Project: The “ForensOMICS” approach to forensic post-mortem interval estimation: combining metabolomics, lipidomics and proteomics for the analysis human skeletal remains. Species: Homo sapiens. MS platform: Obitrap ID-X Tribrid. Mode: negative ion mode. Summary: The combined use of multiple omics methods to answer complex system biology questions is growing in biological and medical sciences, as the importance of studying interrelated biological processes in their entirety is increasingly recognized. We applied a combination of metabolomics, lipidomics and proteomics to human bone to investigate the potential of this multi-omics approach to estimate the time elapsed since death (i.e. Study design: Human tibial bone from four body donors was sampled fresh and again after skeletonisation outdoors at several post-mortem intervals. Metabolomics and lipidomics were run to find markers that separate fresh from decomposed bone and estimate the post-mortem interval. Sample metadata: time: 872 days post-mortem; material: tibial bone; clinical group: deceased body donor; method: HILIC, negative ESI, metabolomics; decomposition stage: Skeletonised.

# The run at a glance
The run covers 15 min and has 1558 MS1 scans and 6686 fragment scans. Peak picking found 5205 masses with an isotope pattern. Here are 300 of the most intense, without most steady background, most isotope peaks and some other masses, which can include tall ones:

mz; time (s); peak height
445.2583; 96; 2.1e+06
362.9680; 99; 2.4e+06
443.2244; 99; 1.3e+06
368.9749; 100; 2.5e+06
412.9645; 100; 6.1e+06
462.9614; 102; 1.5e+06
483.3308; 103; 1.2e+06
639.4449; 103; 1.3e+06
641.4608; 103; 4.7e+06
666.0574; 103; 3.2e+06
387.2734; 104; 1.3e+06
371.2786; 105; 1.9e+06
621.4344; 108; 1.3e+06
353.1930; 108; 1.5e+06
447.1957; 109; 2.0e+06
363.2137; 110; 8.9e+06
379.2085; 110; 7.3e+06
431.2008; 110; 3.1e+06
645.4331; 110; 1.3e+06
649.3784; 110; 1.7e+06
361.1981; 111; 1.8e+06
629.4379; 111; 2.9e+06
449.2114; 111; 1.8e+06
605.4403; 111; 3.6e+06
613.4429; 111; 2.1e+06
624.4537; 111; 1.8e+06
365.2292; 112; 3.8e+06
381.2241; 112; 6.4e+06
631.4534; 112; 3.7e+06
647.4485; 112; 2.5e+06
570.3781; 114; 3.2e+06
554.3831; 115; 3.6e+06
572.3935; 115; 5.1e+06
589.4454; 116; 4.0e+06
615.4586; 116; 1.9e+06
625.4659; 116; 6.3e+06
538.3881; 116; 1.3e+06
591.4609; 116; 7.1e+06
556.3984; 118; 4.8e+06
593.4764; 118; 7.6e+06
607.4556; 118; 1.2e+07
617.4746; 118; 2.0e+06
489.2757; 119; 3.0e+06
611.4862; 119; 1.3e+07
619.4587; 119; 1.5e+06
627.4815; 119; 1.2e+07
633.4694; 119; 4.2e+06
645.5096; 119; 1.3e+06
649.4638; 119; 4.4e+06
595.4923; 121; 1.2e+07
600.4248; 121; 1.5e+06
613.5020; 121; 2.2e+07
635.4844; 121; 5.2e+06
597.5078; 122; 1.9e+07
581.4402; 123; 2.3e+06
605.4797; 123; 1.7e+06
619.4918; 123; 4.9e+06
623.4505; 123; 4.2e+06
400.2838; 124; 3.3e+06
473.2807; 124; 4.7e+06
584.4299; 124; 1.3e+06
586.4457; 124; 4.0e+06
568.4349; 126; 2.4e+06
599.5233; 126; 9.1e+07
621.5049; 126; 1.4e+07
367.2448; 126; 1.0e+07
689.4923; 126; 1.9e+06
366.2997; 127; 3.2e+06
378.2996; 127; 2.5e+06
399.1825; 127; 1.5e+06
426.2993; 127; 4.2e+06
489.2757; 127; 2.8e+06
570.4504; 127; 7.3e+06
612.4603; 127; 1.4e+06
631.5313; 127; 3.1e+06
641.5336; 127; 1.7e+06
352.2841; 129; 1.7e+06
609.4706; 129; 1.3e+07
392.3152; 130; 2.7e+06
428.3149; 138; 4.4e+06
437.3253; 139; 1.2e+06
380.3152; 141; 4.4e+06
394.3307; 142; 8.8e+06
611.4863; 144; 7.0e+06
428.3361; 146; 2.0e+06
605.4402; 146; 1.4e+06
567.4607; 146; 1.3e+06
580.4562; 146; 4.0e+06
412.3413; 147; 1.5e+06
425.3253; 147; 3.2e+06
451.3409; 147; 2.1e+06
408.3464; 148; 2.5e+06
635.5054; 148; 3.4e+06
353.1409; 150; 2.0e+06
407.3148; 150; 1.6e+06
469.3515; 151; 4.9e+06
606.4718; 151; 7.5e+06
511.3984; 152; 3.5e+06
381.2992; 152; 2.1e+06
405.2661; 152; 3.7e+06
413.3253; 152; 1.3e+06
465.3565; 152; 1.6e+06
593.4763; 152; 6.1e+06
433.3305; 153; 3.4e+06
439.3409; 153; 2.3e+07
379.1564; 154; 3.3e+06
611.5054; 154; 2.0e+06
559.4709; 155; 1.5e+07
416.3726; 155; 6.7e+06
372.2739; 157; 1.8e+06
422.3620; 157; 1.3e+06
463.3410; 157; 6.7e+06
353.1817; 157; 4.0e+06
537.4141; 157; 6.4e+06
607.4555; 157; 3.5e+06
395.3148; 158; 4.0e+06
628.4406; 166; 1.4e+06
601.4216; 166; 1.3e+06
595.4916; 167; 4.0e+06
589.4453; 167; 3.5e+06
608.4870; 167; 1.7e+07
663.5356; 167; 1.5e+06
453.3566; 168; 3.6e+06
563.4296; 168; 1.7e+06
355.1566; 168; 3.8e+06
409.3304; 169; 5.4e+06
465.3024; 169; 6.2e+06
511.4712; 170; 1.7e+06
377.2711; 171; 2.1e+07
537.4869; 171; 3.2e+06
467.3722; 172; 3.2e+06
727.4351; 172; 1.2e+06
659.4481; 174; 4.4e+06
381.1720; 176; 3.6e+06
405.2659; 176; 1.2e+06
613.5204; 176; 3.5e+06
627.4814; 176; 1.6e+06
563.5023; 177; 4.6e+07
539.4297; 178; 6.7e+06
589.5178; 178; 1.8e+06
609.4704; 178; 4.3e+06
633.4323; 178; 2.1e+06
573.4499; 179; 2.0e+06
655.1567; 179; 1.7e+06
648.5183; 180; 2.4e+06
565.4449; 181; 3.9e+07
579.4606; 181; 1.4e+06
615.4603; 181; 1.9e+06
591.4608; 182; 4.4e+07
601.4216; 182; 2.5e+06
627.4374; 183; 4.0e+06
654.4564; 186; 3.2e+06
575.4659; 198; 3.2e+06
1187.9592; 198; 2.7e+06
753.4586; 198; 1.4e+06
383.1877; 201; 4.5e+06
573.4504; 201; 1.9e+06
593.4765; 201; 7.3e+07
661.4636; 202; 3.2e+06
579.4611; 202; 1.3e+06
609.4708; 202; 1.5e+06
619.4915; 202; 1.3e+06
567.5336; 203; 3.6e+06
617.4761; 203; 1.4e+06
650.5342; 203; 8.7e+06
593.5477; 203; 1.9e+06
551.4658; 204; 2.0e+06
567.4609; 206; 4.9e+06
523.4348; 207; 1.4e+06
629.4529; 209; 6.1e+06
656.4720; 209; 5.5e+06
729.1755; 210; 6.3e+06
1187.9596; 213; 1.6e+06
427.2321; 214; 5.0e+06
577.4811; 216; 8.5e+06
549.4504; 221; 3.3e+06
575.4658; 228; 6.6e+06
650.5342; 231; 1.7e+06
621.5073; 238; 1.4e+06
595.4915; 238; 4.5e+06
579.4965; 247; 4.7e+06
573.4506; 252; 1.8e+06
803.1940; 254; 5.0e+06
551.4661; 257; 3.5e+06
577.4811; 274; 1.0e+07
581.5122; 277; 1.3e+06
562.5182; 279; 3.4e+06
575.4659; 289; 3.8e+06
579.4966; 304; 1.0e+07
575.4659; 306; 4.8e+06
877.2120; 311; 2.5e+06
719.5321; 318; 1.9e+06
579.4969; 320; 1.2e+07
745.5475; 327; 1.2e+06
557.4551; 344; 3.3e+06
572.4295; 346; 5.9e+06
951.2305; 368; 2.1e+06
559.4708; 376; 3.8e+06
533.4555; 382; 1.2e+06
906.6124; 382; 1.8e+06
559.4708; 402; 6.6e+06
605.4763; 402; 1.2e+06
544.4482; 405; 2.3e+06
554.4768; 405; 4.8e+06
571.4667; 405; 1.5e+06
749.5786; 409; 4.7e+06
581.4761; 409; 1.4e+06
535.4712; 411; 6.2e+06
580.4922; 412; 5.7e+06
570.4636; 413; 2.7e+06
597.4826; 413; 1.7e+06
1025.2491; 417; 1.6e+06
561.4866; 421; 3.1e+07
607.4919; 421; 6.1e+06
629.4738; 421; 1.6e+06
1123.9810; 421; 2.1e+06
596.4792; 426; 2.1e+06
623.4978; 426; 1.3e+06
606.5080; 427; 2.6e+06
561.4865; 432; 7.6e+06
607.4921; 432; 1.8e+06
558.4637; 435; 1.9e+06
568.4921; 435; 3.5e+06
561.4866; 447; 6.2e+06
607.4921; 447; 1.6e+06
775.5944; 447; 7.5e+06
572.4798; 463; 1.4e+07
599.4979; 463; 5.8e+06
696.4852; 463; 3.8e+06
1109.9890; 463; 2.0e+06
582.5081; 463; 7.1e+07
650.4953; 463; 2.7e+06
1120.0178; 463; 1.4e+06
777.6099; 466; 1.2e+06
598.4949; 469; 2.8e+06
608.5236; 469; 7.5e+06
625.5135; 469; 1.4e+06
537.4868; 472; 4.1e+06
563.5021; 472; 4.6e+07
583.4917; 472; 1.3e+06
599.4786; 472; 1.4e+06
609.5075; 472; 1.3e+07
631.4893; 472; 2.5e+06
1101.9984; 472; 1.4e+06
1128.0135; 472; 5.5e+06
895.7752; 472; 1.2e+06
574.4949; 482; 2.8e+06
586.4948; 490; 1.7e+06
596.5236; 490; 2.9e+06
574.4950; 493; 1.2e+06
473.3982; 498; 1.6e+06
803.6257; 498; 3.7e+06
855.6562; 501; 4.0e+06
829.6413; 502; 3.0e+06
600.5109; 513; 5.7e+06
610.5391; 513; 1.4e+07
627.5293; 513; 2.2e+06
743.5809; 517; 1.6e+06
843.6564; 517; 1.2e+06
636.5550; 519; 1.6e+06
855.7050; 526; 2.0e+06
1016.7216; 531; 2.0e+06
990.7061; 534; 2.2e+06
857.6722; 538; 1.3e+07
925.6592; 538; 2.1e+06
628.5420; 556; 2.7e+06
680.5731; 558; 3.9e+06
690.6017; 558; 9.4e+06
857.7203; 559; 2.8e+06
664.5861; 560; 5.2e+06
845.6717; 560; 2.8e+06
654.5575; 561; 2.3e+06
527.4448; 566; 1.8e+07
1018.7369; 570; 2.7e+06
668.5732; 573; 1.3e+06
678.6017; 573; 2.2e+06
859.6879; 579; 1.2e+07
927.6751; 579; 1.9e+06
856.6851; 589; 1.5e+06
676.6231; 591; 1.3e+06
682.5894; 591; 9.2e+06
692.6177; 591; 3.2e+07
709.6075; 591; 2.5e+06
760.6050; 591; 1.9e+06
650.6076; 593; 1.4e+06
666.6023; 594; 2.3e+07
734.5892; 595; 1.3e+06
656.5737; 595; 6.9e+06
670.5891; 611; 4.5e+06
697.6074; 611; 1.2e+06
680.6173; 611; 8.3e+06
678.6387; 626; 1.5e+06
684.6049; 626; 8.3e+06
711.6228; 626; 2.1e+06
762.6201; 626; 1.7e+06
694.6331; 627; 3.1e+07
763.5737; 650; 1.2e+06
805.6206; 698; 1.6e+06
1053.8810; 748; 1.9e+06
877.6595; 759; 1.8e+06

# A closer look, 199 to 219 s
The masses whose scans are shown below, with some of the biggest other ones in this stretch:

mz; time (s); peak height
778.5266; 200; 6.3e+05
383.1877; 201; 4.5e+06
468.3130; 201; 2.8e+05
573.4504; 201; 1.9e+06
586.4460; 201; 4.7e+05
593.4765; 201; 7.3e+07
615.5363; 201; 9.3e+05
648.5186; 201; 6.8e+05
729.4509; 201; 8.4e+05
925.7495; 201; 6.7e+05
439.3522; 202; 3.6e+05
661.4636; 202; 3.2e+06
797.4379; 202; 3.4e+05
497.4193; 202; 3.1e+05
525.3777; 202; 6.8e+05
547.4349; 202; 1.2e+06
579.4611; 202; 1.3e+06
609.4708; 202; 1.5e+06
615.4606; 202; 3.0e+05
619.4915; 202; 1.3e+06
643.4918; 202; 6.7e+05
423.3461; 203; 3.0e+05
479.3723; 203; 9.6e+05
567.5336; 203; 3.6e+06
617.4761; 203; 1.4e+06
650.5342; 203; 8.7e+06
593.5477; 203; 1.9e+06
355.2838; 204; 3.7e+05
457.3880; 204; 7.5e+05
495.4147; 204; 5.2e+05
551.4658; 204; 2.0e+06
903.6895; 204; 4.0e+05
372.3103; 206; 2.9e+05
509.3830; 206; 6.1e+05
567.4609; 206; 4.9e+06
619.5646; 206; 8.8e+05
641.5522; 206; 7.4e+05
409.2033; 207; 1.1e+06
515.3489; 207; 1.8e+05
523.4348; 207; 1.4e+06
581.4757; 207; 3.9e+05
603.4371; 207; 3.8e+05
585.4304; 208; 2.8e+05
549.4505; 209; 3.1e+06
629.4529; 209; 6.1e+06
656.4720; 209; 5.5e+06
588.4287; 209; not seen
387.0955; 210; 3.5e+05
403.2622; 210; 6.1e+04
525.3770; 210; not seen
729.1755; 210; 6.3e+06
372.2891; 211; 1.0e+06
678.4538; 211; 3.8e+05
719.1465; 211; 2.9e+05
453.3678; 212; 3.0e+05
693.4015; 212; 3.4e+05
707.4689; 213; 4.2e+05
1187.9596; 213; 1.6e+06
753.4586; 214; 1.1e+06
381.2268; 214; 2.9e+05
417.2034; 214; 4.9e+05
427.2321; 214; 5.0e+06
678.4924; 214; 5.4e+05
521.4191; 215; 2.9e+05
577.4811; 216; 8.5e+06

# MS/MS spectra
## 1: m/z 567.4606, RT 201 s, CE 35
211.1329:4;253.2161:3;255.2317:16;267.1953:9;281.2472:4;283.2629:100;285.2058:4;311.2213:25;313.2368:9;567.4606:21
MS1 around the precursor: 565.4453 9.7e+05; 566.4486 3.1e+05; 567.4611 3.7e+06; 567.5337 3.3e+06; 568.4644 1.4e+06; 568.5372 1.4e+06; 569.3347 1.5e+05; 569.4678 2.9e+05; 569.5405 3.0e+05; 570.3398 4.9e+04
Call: Likely formula C34H64O6 ([M-H]-, ion C34H63O6-). Confidence 0.86.
Possible structures for C34H64O6 [M-H]- (probability): Takinolide dimer, CCCCCCCCCCCC1(CO)CCCC(=O)OC(CO)(CCCCCCCCCCC)CCCC(=O)O1 0.11; other 0.89
Annotated peaks: 567.4606 = C34H63O6- (precursor); 313.2368 = C18H33O4-; 311.2213 = C18H31O4-; 283.2629 = C18H35O2-; 267.1953 = C16H27O3-; 255.2317 = C16H31O2-

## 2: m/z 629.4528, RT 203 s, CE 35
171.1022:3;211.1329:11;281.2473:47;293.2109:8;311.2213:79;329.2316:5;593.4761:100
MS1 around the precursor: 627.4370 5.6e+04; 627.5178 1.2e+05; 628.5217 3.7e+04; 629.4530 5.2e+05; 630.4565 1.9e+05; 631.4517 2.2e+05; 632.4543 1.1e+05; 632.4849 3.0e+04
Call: Best ion formula, uncertain: C36H66ClO6-. Confidence 0.64.
Annotated peaks: 593.4761 = C36H65O6- (HCl lost); 329.2316 = C18H33O5-; 311.2213 = C18H31O4-; 293.2109 = C18H29O3-; 281.2473 = C18H33O2-; 211.1329 = C12H19O3-

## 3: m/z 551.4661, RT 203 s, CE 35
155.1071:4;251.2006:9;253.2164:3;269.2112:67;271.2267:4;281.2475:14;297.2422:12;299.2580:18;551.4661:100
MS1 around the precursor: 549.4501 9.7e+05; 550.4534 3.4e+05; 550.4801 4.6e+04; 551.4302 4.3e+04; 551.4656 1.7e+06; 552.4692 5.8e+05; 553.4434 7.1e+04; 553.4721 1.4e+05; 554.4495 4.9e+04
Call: The ion is C34H63O5-. Confidence 0.96. Class: Fatty Acyls.
Annotated peaks: 551.4661 = C34H63O5- (precursor); 299.2580 = C18H35O3-; 297.2422 = C18H33O3-; 281.2475 = C18H33O2-; 271.2267 = C16H31O3-; 269.2112 = C16H29O3-; 251.2006 = C16H27O2-; 155.1071 = C9H15O2-

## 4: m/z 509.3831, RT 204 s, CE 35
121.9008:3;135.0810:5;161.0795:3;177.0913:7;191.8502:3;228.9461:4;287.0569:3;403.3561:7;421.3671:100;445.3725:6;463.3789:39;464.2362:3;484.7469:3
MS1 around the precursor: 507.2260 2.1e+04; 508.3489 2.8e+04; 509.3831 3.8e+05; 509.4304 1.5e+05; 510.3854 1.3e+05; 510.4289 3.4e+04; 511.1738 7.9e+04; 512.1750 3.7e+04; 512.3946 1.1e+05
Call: The ion is C30H53O6-. Confidence 0.99.
Annotated peaks: 463.3789 = C29H51O4- (CH2O2 lost); 421.3671 = C27H49O3- (C3H4O3 lost); 403.3561 = C27H47O2- (C3H6O4 lost); 177.0913 = C11H13O2-; 135.0810 = C9H11O-

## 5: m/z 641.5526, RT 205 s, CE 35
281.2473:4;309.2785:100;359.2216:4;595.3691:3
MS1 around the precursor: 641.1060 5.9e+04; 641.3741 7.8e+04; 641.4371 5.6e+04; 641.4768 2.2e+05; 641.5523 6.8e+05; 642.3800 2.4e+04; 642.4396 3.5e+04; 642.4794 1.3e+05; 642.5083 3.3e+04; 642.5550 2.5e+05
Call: [M+Na-2H]- of C40H76O4; a weak lead is 7-[(Z)-icos-11-enoyl]oxyicosanoic acid, CCCCCCCCC=CCCCCCCCCCC(=O)OC(CCCCCCCCCCCCC)CCCCCC(=O)O or something close to it. Confidence 0.51. Class: Fatty Acyls. This ion alone may not settle the call.

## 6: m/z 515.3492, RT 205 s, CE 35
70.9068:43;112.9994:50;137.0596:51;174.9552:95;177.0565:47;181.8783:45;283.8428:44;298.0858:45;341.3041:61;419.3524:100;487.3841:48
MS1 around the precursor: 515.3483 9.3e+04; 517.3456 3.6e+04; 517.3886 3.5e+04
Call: Best ion formula, uncertain: C29H52ClO5-. This ion alone may not settle the call. Much of the strong signal is not assigned to this ion.

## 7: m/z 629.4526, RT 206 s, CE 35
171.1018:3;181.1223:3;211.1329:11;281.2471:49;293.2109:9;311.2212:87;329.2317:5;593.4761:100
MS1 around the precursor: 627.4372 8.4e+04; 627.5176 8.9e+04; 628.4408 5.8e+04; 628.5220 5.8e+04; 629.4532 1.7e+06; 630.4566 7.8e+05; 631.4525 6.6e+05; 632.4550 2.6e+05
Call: Best ion formula, uncertain: C36H66ClO6-. Confidence 0.64.
Annotated peaks: 593.4761 = C36H65O6- (HCl lost); 329.2317 = C18H33O5-; 311.2212 = C18H31O4-; 293.2109 = C18H29O3-; 281.2471 = C18H33O2-; 211.1329 = C12H19O3-

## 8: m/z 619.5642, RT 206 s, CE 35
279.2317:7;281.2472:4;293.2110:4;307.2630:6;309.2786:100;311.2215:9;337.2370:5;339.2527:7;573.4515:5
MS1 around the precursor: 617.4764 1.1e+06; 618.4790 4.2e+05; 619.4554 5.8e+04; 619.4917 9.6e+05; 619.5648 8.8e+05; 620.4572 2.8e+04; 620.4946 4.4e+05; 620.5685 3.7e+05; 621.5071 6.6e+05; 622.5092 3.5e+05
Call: The ion is C40H75O4-. Confidence 0.91. Class: Fatty Acyls.
Annotated peaks: 339.2527 = C20H35O4-; 337.2370 = C20H33O4-; 311.2215 = C18H31O4-; 309.2786 = C20H37O2-; 307.2630 = C20H35O2-; 281.2472 = C18H33O2-; 279.2317 = C18H31O2-

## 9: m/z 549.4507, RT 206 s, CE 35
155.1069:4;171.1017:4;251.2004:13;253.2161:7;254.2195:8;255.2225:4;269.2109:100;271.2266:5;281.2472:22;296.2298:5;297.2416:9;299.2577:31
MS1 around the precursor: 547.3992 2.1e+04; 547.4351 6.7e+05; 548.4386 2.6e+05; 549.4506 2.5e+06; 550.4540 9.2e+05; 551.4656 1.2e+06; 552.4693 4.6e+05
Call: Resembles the [M-H]- spectrum of *OC(C=CCCCCCCCC)CCCCCCC(=O)O with * = one 16:1 acyl chain (m/z 533.4575); the precursor differs by +O. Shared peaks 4, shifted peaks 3. Formula C34H62O5, [M-H]-. Treat the relationship as a lead only.
Annotated peaks: 297.2416 = C18H33O3-; 281.2472 = C18H33O2-; 271.2266 = C16H31O3-; 269.2109 = C16H29O3-; 253.2161 = C16H29O2-

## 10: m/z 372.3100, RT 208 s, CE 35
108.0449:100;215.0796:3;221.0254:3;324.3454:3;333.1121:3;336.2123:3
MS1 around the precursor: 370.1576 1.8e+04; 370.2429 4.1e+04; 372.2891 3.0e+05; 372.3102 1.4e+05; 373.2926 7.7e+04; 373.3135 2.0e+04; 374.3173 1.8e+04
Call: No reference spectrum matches. Candidate ion formulas, none certain: C21H42NO4-, score 0.61. The first would be C21H43NO4 as [M-H]-. The spectrum may be mixed.

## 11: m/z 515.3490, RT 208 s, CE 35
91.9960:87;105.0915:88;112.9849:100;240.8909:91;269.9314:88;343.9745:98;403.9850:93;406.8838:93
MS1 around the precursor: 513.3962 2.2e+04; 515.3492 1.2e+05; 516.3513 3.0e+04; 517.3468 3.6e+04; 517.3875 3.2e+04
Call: Best ion formula, uncertain: C29H52ClO5-. This ion alone may not settle the call. Much of the strong signal is not assigned to this ion.

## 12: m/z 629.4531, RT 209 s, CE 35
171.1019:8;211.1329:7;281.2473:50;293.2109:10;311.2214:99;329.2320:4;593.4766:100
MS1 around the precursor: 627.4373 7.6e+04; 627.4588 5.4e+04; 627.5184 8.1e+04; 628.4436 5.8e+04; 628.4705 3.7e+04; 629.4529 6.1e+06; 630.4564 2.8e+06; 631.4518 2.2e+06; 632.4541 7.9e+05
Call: Best ion formula, uncertain: C36H66ClO6-. Confidence 0.64.
Annotated peaks: 593.4766 = C36H65O6- (HCl lost); 329.2320 = C18H33O5-; 311.2214 = C18H31O4-; 293.2109 = C18H29O3-; 281.2473 = C18H33O2-; 211.1329 = C12H19O3-; 171.1019 = C9H15O3-

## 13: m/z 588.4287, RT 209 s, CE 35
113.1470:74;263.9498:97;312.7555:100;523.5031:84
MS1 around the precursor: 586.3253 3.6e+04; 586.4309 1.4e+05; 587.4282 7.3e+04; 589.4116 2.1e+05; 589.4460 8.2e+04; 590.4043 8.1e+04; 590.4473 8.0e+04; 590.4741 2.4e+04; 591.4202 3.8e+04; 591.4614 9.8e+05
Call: The ion is C32H62NO6S-. This scan alone may not settle the call. Much of the strong signal is not assigned to this ion.

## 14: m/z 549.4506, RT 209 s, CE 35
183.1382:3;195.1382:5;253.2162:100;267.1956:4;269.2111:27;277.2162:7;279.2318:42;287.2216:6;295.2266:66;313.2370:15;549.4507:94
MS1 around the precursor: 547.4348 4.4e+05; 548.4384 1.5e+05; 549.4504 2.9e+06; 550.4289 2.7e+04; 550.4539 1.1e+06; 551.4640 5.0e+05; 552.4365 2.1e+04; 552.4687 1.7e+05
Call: The ion is C34H61O5-. Confidence 1.00. Class: Fatty Acyls.
Annotated peaks: 549.4507 = C34H61O5- (precursor); 313.2370 = C18H33O4-; 295.2266 = C18H31O3-; 287.2216 = C16H31O4-; 279.2318 = C18H31O2-; 277.2162 = C18H29O2-; 269.2111 = C16H29O3-; 253.2162 = C16H29O2-; 195.1382 = C12H19O2-

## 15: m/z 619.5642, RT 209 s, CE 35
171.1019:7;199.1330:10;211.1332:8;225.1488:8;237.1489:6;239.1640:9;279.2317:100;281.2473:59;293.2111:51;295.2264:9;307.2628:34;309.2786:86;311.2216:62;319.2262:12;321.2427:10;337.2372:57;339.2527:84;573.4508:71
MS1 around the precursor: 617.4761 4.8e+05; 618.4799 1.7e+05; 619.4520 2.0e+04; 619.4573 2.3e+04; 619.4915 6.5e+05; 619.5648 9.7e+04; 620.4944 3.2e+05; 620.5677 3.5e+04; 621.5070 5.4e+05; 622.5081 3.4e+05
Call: The ion is C40H75O4-. Confidence 0.91. Class: Fatty Acyls.
Annotated peaks: 339.2527 = C20H35O4-; 337.2372 = C20H33O4-; 321.2427 = C20H33O3-; 319.2262 = C20H31O3-; 311.2216 = C18H31O4-; 309.2786 = C20H37O2-; 307.2628 = C20H35O2-; 295.2264 = C18H31O3-; 293.2111 = C18H29O3-; 281.2473 = C18H33O2-; 279.2317 = C18H31O2-; 239.1640 = C14H23O3-; 237.1489 = C14H21O3-; 225.1488 = C13H21O3-; 211.1332 = C12H19O3-; 199.1330 = C11H19O3-; 171.1019 = C9H15O3-

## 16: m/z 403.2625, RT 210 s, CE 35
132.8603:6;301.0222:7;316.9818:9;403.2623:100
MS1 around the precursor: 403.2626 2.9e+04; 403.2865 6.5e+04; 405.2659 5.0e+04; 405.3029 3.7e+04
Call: The ion is C28H35O2-. This scan alone may not settle the call. The spectrum may be mixed.

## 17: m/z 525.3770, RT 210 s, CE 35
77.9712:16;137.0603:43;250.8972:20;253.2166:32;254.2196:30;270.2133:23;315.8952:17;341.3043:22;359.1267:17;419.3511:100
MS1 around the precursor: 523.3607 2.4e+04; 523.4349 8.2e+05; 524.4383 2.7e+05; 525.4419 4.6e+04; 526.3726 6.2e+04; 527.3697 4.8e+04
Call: The ion is C30H53O7-. This scan alone may not settle the call. Confidence 0.96.
Annotated peaks: 419.3511 = C27H47O3- (C3H6O4 lost); 341.3043 = C21H41O3- (C9H12O4 lost); 253.2166 = C16H29O2-; 137.0603 = C8H9O2-

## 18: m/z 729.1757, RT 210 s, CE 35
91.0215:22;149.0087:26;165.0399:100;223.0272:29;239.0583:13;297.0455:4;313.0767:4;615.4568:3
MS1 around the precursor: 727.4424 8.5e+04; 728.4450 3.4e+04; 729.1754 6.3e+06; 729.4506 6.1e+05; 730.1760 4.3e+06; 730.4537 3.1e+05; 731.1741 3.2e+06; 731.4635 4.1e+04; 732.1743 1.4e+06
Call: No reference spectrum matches. Formula: undetermined.

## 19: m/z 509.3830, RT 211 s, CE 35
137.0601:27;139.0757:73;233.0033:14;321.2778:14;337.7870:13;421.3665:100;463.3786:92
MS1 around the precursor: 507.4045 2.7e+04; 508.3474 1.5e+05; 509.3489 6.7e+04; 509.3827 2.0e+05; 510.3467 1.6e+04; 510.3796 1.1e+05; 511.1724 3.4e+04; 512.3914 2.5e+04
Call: The ion is C30H53O6-. Confidence 0.99.
Annotated peaks: 463.3786 = C29H51O4- (CH2O2 lost); 421.3665 = C27H49O3- (C3H4O3 lost); 321.2778 = C21H37O2- (C9H16O4 lost); 139.0757 = C8H11O2-; 137.0601 = C8H9O2-

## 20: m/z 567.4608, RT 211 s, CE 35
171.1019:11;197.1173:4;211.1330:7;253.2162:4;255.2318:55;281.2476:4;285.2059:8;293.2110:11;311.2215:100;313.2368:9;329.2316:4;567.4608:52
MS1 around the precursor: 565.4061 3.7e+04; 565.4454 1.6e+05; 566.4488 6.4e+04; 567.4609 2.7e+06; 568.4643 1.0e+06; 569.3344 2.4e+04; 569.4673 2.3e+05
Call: The ion is C34H63O6-. Confidence 0.99. Class: Fatty Acyls.
Annotated peaks: 567.4608 = C34H63O6- (precursor); 329.2316 = C18H33O5-; 313.2368 = C18H33O4-; 311.2215 = C18H31O4-; 293.2110 = C18H29O3-; 285.2059 = C16H29O4-; 255.2318 = C16H31O2-; 211.1330 = C12H19O3-; 171.1019 = C9H15O3-

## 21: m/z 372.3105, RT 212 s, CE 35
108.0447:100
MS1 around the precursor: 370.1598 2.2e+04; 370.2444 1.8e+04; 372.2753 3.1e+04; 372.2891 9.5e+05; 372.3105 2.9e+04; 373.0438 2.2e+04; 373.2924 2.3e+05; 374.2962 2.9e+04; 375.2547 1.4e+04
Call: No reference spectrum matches. Candidate ion formulas, none certain: C21H42NO4-, score 0.70. The first would be C21H43NO4 as [M-H]-. The spectrum may be mixed.

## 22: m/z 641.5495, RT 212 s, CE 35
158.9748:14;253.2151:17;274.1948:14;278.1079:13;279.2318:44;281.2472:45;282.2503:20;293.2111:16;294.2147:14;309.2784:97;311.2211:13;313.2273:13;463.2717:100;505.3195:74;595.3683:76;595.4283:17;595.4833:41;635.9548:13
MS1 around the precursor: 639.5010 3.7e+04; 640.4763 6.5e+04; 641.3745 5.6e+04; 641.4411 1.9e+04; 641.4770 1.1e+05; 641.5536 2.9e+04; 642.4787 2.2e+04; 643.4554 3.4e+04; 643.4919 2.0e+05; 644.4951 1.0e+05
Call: The ion is C42H73O4-. This scan alone may not settle the call. Much of the strong signal is not assigned to this ion. The spectrum may be mixed.

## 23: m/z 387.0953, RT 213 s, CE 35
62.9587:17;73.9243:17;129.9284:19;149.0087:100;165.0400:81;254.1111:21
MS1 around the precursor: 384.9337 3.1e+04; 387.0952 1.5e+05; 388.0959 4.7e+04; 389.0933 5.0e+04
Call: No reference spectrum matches. Candidate ion formulas, none certain: C18H19N4O2S2-, score 0.20.

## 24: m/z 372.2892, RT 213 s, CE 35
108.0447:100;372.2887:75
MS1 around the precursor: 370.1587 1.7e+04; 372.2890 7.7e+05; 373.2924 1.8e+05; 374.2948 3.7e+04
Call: Best ion formula, uncertain: C24H38NO2-. Confidence 0.65.
Annotated peaks: 372.2887 = C24H38NO2- (precursor); 108.0447 = C6H6NO-

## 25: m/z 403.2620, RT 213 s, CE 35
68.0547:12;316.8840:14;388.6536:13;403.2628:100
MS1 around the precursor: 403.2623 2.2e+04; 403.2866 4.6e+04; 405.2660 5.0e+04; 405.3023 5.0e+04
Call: The ion is C28H35O2-. This scan alone may not settle the call. The spectrum may be mixed.

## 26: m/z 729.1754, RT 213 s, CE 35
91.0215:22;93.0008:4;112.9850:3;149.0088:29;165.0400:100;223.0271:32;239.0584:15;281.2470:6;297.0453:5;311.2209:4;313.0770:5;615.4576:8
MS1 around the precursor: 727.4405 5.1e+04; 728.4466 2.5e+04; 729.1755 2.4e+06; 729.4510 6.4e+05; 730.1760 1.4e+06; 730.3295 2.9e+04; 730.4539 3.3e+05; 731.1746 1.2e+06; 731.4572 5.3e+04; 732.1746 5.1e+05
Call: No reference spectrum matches. Candidate ion formulas, none certain: C24H41O23S-, score 0.39.

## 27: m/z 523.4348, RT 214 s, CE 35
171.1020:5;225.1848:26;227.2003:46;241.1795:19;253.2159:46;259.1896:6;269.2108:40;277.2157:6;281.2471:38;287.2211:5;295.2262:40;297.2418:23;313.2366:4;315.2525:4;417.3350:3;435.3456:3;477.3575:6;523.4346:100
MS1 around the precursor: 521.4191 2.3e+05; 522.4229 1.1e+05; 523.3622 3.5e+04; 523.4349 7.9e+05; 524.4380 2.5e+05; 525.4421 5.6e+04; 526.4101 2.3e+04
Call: Likely formula C32H60O5 ([M-H]-, ion C32H59O5-). Confidence 0.96.
Possible structures for C32H60O5 [M-H]- (probability): CCCCCC=CCC(O)C(CCCCCCCC(=O)O)OC(=O)CCCCCCCCCCCCC (in silico) 0.07; other 0.93
Annotated peaks: 523.4346 = C32H59O5- (precursor); 435.3456 = C27H47O4- (C5H12O lost); 315.2525 = C18H35O4-; 313.2366 = C18H33O4-; 297.2418 = C18H33O3-; 295.2262 = C18H31O3-; 287.2211 = C16H31O4-; 281.2471 = C18H33O2-; 277.2157 = C18H29O2-; 269.2108 = C16H29O3-; 259.1896 = C14H27O4-; 253.2159 = C16H29O2-; 241.1795 = C14H25O3-; 227.2003 = C14H27O2-; 225.1848 = C14H25O2-; 171.1020 = C9H15O3-

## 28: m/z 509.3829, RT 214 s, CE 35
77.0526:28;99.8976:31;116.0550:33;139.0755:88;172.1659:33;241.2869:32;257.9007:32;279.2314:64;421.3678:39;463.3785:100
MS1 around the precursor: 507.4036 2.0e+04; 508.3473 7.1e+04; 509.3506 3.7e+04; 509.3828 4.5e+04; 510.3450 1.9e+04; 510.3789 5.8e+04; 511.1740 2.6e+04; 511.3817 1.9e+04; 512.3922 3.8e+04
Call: Best ion formula, uncertain: C30H53O6-. Confidence 0.65.
Annotated peaks: 463.3785 = C29H51O4- (CH2O2 lost); 421.3678 = C27H49O3- (C3H4O3 lost); 279.2314 = C18H31O2-; 241.2869 = C17H37-; 139.0755 = C8H11O2-

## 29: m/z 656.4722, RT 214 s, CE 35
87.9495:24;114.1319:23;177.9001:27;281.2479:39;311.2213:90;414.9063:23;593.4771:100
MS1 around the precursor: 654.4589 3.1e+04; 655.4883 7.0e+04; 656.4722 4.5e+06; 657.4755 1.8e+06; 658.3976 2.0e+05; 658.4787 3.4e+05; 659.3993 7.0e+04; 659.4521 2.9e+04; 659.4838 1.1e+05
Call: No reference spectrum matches. Candidate ion formulas, none certain: C36H66NO9-, score 0.41.

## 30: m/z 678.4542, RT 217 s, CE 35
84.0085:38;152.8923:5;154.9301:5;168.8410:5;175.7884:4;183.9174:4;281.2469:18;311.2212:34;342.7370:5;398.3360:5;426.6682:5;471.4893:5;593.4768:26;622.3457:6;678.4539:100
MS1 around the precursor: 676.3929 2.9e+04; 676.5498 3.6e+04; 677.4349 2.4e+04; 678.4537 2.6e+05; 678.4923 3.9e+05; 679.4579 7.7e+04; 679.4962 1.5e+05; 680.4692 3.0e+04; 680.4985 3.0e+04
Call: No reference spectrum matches. Candidate ion formulas, none certain: C38H65NO7P-, score 0.23. The spectrum may be mixed.

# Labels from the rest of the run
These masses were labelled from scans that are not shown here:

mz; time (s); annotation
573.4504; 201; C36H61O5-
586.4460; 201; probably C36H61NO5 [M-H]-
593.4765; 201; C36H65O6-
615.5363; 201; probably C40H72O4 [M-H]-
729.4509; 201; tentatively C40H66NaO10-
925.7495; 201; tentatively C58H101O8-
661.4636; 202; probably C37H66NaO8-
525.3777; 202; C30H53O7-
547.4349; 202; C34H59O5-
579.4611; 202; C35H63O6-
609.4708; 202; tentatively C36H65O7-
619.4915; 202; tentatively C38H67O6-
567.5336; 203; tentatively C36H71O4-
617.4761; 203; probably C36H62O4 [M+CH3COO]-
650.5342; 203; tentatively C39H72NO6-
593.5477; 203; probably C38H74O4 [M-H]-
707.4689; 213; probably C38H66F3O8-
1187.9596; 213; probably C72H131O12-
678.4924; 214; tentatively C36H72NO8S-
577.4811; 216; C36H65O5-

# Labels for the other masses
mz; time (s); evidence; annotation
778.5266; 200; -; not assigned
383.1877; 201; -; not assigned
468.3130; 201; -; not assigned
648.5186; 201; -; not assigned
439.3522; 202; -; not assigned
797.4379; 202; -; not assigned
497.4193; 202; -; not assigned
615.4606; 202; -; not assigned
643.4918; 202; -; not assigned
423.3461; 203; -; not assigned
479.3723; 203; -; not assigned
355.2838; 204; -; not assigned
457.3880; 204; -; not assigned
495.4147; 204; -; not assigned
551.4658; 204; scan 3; C34H63O5-
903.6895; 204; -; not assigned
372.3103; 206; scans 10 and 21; not assigned
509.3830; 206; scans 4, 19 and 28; C30H53O6-
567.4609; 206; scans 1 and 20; probably C34H64O6 [M-H]-
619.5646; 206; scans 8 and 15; C40H75O4-
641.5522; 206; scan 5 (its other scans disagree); tentatively 7-[(Z)-icos-11-enoyl]oxyicosanoic acid or an isomer, C40H76O4 [M+Na-2H]-
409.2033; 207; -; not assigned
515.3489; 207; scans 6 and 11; tentatively C29H52ClO5- (the spectrum may be mixed)
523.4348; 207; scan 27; probably C32H60O5 [M-H]-
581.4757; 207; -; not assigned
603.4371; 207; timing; probably [M+Cl]- of the molecule that gives 567.4609 (C34H64O6)
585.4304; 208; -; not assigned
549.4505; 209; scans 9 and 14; probably C34H62O5 [M-H]-
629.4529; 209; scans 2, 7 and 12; tentatively C36H66ClO6-
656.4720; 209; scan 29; not assigned
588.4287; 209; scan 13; probably C32H62NO6S- (the spectrum may be mixed) (not in the survey scan, so doubtful)
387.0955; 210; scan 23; not assigned
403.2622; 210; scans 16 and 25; probably C28H35O2- (the spectrum may be mixed)
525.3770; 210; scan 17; probably C30H53O7- (not in the survey scan, so doubtful)
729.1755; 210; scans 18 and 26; not assigned
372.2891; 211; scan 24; tentatively C24H38NO2-
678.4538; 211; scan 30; not assigned
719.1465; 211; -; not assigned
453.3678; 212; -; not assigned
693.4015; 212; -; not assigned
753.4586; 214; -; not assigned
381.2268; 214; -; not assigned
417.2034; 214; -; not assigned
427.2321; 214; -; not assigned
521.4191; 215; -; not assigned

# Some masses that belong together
- At 206 s, 2 masses probably come from one molecule, C34H64O6: 567.4609 [M-H]- and 603.4371 [M+Cl]-.